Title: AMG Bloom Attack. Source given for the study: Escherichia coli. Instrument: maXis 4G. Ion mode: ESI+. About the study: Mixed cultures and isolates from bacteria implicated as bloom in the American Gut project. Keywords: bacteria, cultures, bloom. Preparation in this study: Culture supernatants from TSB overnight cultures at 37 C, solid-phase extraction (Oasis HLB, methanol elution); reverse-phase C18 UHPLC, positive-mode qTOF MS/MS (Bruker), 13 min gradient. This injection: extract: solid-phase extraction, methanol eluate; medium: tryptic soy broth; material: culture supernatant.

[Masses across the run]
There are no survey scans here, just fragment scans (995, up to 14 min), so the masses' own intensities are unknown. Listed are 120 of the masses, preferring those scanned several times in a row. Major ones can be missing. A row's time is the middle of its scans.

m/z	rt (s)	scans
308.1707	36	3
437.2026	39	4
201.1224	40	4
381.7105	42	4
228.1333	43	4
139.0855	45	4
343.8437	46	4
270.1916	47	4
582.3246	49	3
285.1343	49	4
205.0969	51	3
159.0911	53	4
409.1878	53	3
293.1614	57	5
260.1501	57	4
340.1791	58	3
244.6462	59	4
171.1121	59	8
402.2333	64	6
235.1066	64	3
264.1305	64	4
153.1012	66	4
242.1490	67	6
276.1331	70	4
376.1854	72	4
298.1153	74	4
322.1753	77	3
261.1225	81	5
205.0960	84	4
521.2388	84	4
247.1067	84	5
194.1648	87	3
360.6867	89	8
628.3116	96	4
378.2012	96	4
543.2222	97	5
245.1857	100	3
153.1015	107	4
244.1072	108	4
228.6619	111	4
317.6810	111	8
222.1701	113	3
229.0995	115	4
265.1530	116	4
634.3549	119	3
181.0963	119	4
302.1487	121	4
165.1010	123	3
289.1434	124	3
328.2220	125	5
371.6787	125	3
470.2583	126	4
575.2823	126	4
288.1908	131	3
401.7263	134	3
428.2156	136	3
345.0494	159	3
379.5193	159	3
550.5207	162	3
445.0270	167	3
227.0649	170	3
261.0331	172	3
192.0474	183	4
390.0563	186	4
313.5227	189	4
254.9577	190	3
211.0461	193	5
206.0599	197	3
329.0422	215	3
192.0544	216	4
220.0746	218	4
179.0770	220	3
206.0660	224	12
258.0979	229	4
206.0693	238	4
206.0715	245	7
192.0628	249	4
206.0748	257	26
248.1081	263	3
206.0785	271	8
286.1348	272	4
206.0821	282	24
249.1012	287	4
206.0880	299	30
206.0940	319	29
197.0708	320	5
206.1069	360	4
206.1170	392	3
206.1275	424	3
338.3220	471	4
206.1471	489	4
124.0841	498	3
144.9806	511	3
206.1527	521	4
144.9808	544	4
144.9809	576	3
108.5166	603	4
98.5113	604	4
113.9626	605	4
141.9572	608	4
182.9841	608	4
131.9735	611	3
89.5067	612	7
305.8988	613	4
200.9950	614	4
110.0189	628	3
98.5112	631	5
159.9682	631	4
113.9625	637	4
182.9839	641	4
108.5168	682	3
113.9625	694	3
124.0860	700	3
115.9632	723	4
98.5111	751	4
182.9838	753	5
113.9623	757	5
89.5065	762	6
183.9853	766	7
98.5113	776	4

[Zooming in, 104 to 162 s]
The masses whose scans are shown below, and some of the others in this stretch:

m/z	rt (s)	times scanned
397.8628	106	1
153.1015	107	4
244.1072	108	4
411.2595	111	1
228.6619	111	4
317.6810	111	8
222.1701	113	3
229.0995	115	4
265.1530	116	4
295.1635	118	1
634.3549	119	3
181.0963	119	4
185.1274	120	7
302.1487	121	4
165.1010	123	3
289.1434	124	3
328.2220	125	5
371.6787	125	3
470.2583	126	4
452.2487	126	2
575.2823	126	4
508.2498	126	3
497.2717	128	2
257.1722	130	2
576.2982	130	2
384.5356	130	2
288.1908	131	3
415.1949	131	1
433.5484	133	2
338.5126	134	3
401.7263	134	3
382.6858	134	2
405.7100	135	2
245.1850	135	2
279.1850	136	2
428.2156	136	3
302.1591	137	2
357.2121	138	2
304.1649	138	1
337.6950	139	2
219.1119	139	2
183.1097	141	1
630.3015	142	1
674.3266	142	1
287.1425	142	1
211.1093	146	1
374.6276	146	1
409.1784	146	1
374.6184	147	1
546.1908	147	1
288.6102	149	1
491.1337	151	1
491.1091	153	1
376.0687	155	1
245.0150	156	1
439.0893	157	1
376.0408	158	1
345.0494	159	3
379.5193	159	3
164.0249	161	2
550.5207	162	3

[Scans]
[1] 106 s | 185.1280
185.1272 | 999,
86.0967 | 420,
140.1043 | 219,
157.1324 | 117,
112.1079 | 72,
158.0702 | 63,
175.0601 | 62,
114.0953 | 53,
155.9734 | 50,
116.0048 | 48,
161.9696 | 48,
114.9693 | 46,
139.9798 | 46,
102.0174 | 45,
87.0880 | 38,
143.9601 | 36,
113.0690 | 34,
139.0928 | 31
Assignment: The ion is C9H17N2O2+.

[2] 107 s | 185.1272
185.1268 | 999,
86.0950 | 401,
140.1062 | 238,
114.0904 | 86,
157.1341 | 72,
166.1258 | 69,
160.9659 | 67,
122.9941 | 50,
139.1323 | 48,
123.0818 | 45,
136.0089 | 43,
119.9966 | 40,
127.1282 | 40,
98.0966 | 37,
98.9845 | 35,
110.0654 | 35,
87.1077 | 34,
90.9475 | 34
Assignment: Best ion formula, uncertain: C9H17N2O2+.
Peak formulas, by exact mass: 185.1268: C9H17N2O2+ precursor; 157.1341: C8H17N2O+; 140.1062: C8H14NO+; 123.0818: C8H11O+; 114.0904: C6H12NO+; 98.0966: C6H12N+; 86.0950: C5H12N+

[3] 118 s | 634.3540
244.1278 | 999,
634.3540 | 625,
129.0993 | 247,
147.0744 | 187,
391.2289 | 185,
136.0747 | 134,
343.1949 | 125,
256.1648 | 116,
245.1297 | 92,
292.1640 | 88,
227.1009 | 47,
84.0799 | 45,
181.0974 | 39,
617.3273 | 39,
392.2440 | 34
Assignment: Likely formula C30H47N7O8 ([M+H]+, ion C30H48N7O8+).
Possible structures for C30H47N7O8 [M+H]+ (probability): CC(C)C(NC(=O)C(CCCCN)NC(=O)C(N)Cc1ccc(O)cc1)C(=O)N1CCCC1C(=O)NC(CCC(N)=O)C(=O)O (in silico) 0.21; CC(C)C(NC(=O)C(Cc1ccc(O)cc1)NC(=O)C(N)CCCCN)C(=O)N1CCCC1C(=O)NC(CCC(N)=O)C(=O)O (in silico) 0.04; other 0.75
Peak formulas, by exact mass: 634.3540: C30H48N7O8+ precursor; 292.1640: C15H22N3O3+; 256.1648: C12H22N3O3+; 227.1009: C10H15N2O4+; 136.0747: C8H10NO+; 84.0799: C5H10N+

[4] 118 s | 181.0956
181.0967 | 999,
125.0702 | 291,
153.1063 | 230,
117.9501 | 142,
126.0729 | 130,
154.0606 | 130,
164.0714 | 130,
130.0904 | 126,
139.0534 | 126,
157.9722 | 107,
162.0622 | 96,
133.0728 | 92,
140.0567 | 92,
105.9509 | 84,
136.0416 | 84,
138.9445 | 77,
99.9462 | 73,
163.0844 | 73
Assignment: Best ion formula, uncertain: C9H13N2O2+. A better scan would help confirm this.

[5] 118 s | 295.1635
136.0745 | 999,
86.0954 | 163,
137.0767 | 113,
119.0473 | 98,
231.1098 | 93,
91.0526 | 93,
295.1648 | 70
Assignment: H-Tyr-Leu-OH, CC(C)CC(NC(=O)C(N)Cc1ccc(O)cc1)C(=O)O or a close isomer (C15H22N2O4, [M+H]+).
Possible structures for C15H22N2O4 [M+H]+ (probability): H-Tyr-Leu-OH, CC(C)CC(NC(=O)C(N)Cc1ccc(O)cc1)C(=O)O 0.38; H-Tyr-Ile-OH, CCC(C)C(NC(=O)C(N)Cc1ccc(O)cc1)C(=O)O 0.09; other 0.53
Peak formulas, by exact mass: 295.1648: C15H23N2O4+ precursor; 231.1098: C13H15N2O2+; 136.0745: C8H10NO+; 119.0473: C8H7O+; 91.0526: C7H7+; 86.0954: C5H12N+

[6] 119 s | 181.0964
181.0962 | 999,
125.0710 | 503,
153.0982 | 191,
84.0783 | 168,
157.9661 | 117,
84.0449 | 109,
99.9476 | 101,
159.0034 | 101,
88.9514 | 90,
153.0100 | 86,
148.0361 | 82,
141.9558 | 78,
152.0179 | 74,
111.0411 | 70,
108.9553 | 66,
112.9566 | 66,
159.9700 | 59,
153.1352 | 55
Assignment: The ion is C9H13N2O2+. A better scan would help confirm this.

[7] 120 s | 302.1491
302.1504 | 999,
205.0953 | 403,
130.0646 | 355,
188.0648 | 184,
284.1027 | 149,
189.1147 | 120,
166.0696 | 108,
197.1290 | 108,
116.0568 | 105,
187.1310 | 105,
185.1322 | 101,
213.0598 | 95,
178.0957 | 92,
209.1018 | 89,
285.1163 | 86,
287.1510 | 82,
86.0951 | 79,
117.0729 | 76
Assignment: Likely formula C16H19N3O3 ([M+H]+, ion C16H20N3O3+). A better scan would help confirm this.
Possible structures for C16H19N3O3 [M+H]+ (probability): prolyltryptophan, O=C(O)C(Cc1c[nH]c2ccccc12)NC(=O)C1CCCN1 0.17; other 0.83
Peak formulas, by exact mass: 302.1504: C16H20N3O3+ precursor; 205.0953: C11H13N2O2+; 197.1290: C10H17N2O2+; 185.1322: C14H17+; 178.0957: C9H12N3O+; 130.0646: C9H8N+; 86.0951: C5H12N+

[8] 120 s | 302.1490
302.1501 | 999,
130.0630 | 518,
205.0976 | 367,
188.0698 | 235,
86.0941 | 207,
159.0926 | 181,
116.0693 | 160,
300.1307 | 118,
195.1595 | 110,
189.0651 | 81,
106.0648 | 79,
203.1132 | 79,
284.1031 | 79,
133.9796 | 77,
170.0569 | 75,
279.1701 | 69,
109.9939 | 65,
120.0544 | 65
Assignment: Best ion formula, uncertain: C16H20N3O3+.
Possible structures (probability): prolyltryptophan, O=C(O)C(Cc1c[nH]c2ccccc12)NC(=O)C1CCCN1 as [M+H]+ 0.18; CC(O)CC(N)C(=O)NC(Cc1c[nH]c2ccccc12)C(=O)O as [M+H-H2O]+ (in silico) 0.05; other 0.77
Peak formulas, by exact mass: 302.1501: C16H20N3O3+ precursor; 205.0976: C11H13N2O2+; 189.0651: C10H9N2O2+; 188.0698: C11H10NO2+; 170.0569: C6H8N3O3+; 159.0926: C10H11N2+; 120.0544: C6H6N3+; 116.0693: C5H10NO2+; 106.0648: C7H8N+

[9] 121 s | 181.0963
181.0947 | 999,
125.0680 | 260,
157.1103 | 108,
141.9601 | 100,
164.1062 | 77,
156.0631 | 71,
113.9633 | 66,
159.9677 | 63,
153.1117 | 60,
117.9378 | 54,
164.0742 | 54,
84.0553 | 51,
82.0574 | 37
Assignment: The ion is C9H13N2O2+. A better scan would help confirm this.

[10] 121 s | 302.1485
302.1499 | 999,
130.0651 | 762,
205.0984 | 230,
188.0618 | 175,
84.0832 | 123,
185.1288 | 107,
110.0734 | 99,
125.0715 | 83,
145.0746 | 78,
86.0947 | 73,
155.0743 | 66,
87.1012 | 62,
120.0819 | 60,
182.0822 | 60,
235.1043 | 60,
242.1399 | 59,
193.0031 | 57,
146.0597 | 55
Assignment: Likely formula C16H19N3O3 ([M+H]+, ion C16H20N3O3+). A better scan would help confirm this.
Possible structures for C16H19N3O3 [M+H]+ (probability): prolyltryptophan, O=C(O)C(Cc1c[nH]c2ccccc12)NC(=O)C1CCCN1 0.17; other 0.83
Peak formulas, by exact mass: 302.1499: C16H20N3O3+ precursor; 205.0984: C11H13N2O2+; 182.0822: C9H12NO3+; 146.0597: C9H8NO+; 145.0746: C9H9N2+; 130.0651: C9H8N+; 125.0715: C6H9N2O+; 120.0819: C8H10N+; 86.0947: C5H12N+

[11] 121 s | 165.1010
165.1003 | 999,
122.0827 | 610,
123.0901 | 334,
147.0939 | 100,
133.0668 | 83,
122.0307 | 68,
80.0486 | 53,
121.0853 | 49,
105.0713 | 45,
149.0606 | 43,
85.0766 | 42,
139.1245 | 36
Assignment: Likely formula C9H12N2O ([M+H]+, ion C9H13N2O+). A better scan would help confirm this.
Peak formulas, by exact mass: 165.1003: C9H13N2O+ precursor; 123.0901: C7H11N2+; 105.0713: C8H9+; 85.0766: C4H9N2+; 80.0486: C5H6N+

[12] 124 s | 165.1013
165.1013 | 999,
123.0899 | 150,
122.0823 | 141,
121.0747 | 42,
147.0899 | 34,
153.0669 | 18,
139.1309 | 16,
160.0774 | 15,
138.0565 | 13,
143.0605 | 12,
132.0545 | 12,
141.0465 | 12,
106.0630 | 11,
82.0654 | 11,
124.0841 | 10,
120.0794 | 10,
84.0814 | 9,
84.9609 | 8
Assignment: Likely formula C9H12N2O ([M+H]+, ion C9H13N2O+).
Peak formulas, by exact mass: 165.1013: C9H13N2O+ precursor; 147.0899: C9H11N2+; 123.0899: C7H11N2+; 121.0747: C7H9N2+; 120.0794: C8H10N+; 84.0814: C5H10N+; 82.0654: C5H8N+

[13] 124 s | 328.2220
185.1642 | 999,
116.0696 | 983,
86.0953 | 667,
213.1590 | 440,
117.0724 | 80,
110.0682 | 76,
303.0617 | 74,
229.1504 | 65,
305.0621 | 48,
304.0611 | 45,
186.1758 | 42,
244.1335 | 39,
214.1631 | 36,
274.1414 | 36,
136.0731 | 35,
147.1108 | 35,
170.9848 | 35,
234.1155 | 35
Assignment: Likely formula C16H29N3O4 ([M+H]+, ion C16H30N3O4+). Likely class: Carboxylic acids and derivatives.
Possible structures for C16H29N3O4 [M+H]+ (probability): Val-Leu-Pro, CC(C)CC(NC(=O)C(N)C(C)C)C(=O)N1CCCC1C(=O)O 0.29; Val-Ile-Pro, CCC(C)C(NC(=O)C(N)C(C)C)C(=O)N1CCCC1C(=O)O 0.14; Ile-Val-Pro, CCC(C)C(N)C(=O)NC(C(=O)N1CCCC1C(=O)O)C(C)C 0.06; Leu-Val-Pro, CC(C)CC(N)C(=O)NC(C(=O)N1CCCC1C(=O)O)C(C)C 0.05; other 0.46
Peak formulas, by exact mass: 213.1590: C11H21N2O2+; 185.1642: C10H21N2O+; 116.0696: C5H10NO2+; 86.0953: C5H12N+

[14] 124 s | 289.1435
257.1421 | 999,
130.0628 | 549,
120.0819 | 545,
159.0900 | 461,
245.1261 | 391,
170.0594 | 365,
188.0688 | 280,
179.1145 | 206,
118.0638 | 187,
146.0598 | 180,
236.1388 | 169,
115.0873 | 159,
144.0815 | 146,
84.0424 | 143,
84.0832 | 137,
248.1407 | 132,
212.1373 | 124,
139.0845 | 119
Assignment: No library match. No formula scored well. By mass alone: 115.0873 C5H11N2O+.

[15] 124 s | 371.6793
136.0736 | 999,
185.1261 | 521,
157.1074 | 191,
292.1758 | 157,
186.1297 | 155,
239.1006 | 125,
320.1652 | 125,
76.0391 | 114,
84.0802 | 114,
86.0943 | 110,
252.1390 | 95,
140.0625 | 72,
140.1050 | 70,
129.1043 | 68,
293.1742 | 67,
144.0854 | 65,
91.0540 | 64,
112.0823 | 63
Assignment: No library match. No formula scored well. By mass alone: 84.0802 C5H10N+, 76.0391 C2H6NO2+.

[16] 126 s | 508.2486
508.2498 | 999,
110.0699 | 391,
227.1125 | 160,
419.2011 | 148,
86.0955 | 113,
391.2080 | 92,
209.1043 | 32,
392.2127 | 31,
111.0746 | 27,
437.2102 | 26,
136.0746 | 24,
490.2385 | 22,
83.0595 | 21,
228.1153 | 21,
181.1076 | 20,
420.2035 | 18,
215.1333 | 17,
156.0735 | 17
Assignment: Likely formula C22H33N7O7 ([M+H]+, ion C22H34N7O7+).
Possible structures for C22H33N7O7 [M+H]+ (probability): CCC(C)C(NC(=O)CNC(=O)C1CCC(=O)N1)C(=O)NC(Cc1cnc[nH]1)C(=O)NC(C)C(=O)O (in silico) 0.21; other 0.79
Peak formulas, by exact mass: 508.2498: C22H34N7O7+ precursor; 490.2385: C22H32N7O6+; 437.2102: C19H29N6O6+; 419.2011: C19H27N6O5+; 391.2080: C18H27N6O4+; 136.0746: C8H10NO+; 110.0699: C5H8N3+; 86.0955: C5H12N+; 83.0595: C4H7N2+

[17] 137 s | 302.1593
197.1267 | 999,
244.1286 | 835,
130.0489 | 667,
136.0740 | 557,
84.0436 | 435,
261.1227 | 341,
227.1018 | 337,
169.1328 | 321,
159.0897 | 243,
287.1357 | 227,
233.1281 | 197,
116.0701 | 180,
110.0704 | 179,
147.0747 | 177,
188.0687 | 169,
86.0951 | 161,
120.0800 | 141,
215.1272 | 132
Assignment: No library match. No formula scored well. By mass alone: 116.0701 C5H10NO2+, 86.0951 C5H12N+. Commonly read as 86.0951 (leucine or isoleucine immonium), though other structures fit.

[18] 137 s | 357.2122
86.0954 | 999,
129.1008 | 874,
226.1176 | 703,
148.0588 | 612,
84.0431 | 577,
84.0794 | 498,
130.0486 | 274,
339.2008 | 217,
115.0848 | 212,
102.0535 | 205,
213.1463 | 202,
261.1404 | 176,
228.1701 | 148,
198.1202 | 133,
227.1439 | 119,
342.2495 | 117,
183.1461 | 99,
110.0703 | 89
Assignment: Likely formula C16H28N4O5 ([M+H]+, ion C16H29N4O5+).
Peak formulas, by exact mass: 339.2008: C16H27N4O4+; 228.1701: C11H22N3O2+; 226.1176: C10H16N3O3+; 130.0486: C5H8NO3+; 129.1008: C6H13N2O+; 115.0848: C5H11N2O+; 110.0703: C5H8N3+; 86.0954: C5H12N+; 84.0794: C5H10N+; 84.0431: C4H6NO+

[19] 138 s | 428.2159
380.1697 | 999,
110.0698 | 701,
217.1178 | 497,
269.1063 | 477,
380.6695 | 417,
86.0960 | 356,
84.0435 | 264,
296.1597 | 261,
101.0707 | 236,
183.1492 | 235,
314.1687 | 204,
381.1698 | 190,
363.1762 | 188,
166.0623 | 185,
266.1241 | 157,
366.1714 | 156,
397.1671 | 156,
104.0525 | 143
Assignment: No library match. No formula scored well. By mass alone: 101.0707 C4H9N2O+, 86.0960 C5H12N+. Commonly read as 86.0960 (leucine or isoleucine immonium), though other structures fit.

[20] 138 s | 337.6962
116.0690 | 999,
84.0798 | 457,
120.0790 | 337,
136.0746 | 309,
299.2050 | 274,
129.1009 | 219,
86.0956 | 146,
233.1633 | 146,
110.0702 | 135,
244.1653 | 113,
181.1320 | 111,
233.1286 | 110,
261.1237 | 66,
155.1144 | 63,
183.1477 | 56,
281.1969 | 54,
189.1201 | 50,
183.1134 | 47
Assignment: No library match. No formula scored well. By mass alone: 116.0690 C5H10NO2+, 86.0956 C5H12N+, 84.0798 C5H10N+. Commonly read as 84.0798 (lysine or pipecolate immonium), though other structures fit.

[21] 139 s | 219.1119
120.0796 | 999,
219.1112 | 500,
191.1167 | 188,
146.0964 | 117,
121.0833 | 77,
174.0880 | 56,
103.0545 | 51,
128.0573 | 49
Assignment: The ion is C12H15N2O2+.
Possible structures for C12H14N2O2 [M+H]+ (probability): Cyclo(L-Phe-Ala), CC1NC(=O)C(Cc2ccccc2)NC1=O 0.46; other 0.54
Peak formulas, by exact mass: 219.1112: C12H15N2O2+ precursor; 191.1167: C11H15N2O+; 146.0964: C10H12N+; 120.0796: C8H10N+; 103.0545: C8H7+

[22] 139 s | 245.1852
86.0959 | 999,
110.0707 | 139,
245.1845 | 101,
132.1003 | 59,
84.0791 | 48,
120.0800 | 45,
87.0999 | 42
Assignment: [M+H]+ of C12H24N2O3; probably H-Ile-Leu-OH, CCC(C)C(N)C(=O)NC(CC(C)C)C(=O)O or a near isomer. Likely class: Carboxylic acids and derivatives.
Peak formulas, by exact mass: 245.1845: C12H25N2O3+ precursor; 132.1003: C6H14NO2+; 120.0800: C8H10N+; 86.0959: C5H12N+; 84.0791: C5H10N+

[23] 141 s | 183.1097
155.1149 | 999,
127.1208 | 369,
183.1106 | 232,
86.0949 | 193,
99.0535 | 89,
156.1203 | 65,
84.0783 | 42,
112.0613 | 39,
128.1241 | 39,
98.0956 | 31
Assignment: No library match. No formula scored well. Losses from the precursor: CO to 155.1149. By mass alone: 86.0949 C5H12N+. Commonly read as 86.0949 (leucine or isoleucine immonium), though other structures fit.

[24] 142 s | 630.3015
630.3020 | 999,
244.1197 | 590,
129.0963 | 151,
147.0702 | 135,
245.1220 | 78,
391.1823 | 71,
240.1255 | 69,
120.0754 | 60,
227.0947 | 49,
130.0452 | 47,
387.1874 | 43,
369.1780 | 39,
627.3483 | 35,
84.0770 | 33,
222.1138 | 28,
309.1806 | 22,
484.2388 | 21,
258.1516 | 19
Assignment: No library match. Ranked ion formulas (unconfirmed): C36H44N3O5S+, score 0.14.

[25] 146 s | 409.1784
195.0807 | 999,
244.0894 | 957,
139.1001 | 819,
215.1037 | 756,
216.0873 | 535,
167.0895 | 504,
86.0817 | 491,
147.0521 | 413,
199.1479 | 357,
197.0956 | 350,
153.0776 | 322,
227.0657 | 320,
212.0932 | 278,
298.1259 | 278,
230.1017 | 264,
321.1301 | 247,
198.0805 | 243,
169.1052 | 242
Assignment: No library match. Ranked ion formulas (unconfirmed): C20H29N2O5S+, score 0.10.

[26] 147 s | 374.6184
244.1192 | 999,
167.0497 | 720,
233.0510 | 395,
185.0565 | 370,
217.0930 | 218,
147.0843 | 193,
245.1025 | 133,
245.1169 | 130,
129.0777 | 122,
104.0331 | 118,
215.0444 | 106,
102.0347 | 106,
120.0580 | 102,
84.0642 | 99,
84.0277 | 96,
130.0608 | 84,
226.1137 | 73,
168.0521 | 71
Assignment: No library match. No formula scored well. By mass alone: 104.0331 C3H6NO3+.

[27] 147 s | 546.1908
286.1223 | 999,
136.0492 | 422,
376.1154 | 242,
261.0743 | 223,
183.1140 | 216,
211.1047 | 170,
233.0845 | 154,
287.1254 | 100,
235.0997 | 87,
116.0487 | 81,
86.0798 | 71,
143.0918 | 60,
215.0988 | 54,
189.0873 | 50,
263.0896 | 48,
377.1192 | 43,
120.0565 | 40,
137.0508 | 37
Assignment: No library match. Ranked ion formulas (unconfirmed): C26H32N3O8S+, score 0.09.

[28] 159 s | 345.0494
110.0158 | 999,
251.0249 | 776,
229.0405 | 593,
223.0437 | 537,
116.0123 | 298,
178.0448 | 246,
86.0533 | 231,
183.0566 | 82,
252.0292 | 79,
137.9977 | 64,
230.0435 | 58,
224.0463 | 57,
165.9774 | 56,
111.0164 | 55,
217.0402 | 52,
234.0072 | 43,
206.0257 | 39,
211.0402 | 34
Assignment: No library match. Ranked ion formulas (unconfirmed): C11H13N4O7S+, score 0.18.

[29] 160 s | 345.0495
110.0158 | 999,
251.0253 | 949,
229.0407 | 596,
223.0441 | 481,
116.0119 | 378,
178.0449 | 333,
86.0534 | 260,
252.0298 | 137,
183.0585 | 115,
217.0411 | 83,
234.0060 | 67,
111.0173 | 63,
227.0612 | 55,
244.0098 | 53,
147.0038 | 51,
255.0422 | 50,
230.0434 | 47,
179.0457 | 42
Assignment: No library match. Ranked ion formulas (unconfirmed): C11H13N4O7S+, score 0.21.

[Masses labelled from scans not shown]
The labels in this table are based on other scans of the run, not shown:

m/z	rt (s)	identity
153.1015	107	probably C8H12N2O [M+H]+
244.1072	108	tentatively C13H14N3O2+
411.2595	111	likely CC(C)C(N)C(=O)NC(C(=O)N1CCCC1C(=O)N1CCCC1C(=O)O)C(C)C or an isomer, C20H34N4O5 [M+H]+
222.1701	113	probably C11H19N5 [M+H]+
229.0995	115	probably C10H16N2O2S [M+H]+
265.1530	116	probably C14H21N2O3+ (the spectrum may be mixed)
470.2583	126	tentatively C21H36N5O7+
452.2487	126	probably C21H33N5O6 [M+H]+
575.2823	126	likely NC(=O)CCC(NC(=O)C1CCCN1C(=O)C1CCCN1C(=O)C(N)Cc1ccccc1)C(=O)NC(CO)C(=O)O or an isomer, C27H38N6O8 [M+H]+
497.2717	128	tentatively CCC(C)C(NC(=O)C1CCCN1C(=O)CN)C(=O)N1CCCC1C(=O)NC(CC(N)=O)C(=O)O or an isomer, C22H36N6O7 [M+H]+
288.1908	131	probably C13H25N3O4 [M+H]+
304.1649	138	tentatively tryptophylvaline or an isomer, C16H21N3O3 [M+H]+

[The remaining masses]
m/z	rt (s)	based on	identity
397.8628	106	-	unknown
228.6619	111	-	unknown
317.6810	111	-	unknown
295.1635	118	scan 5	H-Tyr-Leu-OH or an isomer, C15H22N2O4 [M+H]+
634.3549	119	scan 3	probably C30H47N7O8 [M+H]+
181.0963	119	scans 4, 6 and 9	tentatively C9H13N2O2+
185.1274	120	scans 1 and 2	probably C9H17N2O2+
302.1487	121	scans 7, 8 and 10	probably C16H19N3O3 [M+H]+
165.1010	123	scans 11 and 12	probably C9H12N2O [M+H]+
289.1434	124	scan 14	unknown
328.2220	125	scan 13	probably C16H29N3O4 [M+H]+
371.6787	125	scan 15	unknown
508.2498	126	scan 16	probably C22H33N7O7 [M+H]+
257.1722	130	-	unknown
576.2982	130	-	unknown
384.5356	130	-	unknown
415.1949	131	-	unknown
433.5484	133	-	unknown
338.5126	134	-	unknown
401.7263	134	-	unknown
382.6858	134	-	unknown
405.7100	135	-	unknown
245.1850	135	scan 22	likely H-Ile-Leu-OH or an isomer, C12H24N2O3 [M+H]+
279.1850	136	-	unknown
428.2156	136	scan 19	unknown
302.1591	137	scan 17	unknown
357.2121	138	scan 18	probably C16H28N4O5 [M+H]+
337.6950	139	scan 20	unknown
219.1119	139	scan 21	C12H15N2O2+
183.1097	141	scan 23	unknown
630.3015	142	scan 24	unknown
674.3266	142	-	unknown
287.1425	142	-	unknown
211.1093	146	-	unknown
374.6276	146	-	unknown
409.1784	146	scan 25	unknown
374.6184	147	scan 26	unknown
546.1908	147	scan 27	unknown
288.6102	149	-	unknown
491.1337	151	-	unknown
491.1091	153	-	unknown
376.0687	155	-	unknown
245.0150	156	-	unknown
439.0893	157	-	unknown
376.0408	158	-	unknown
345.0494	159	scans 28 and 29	unknown
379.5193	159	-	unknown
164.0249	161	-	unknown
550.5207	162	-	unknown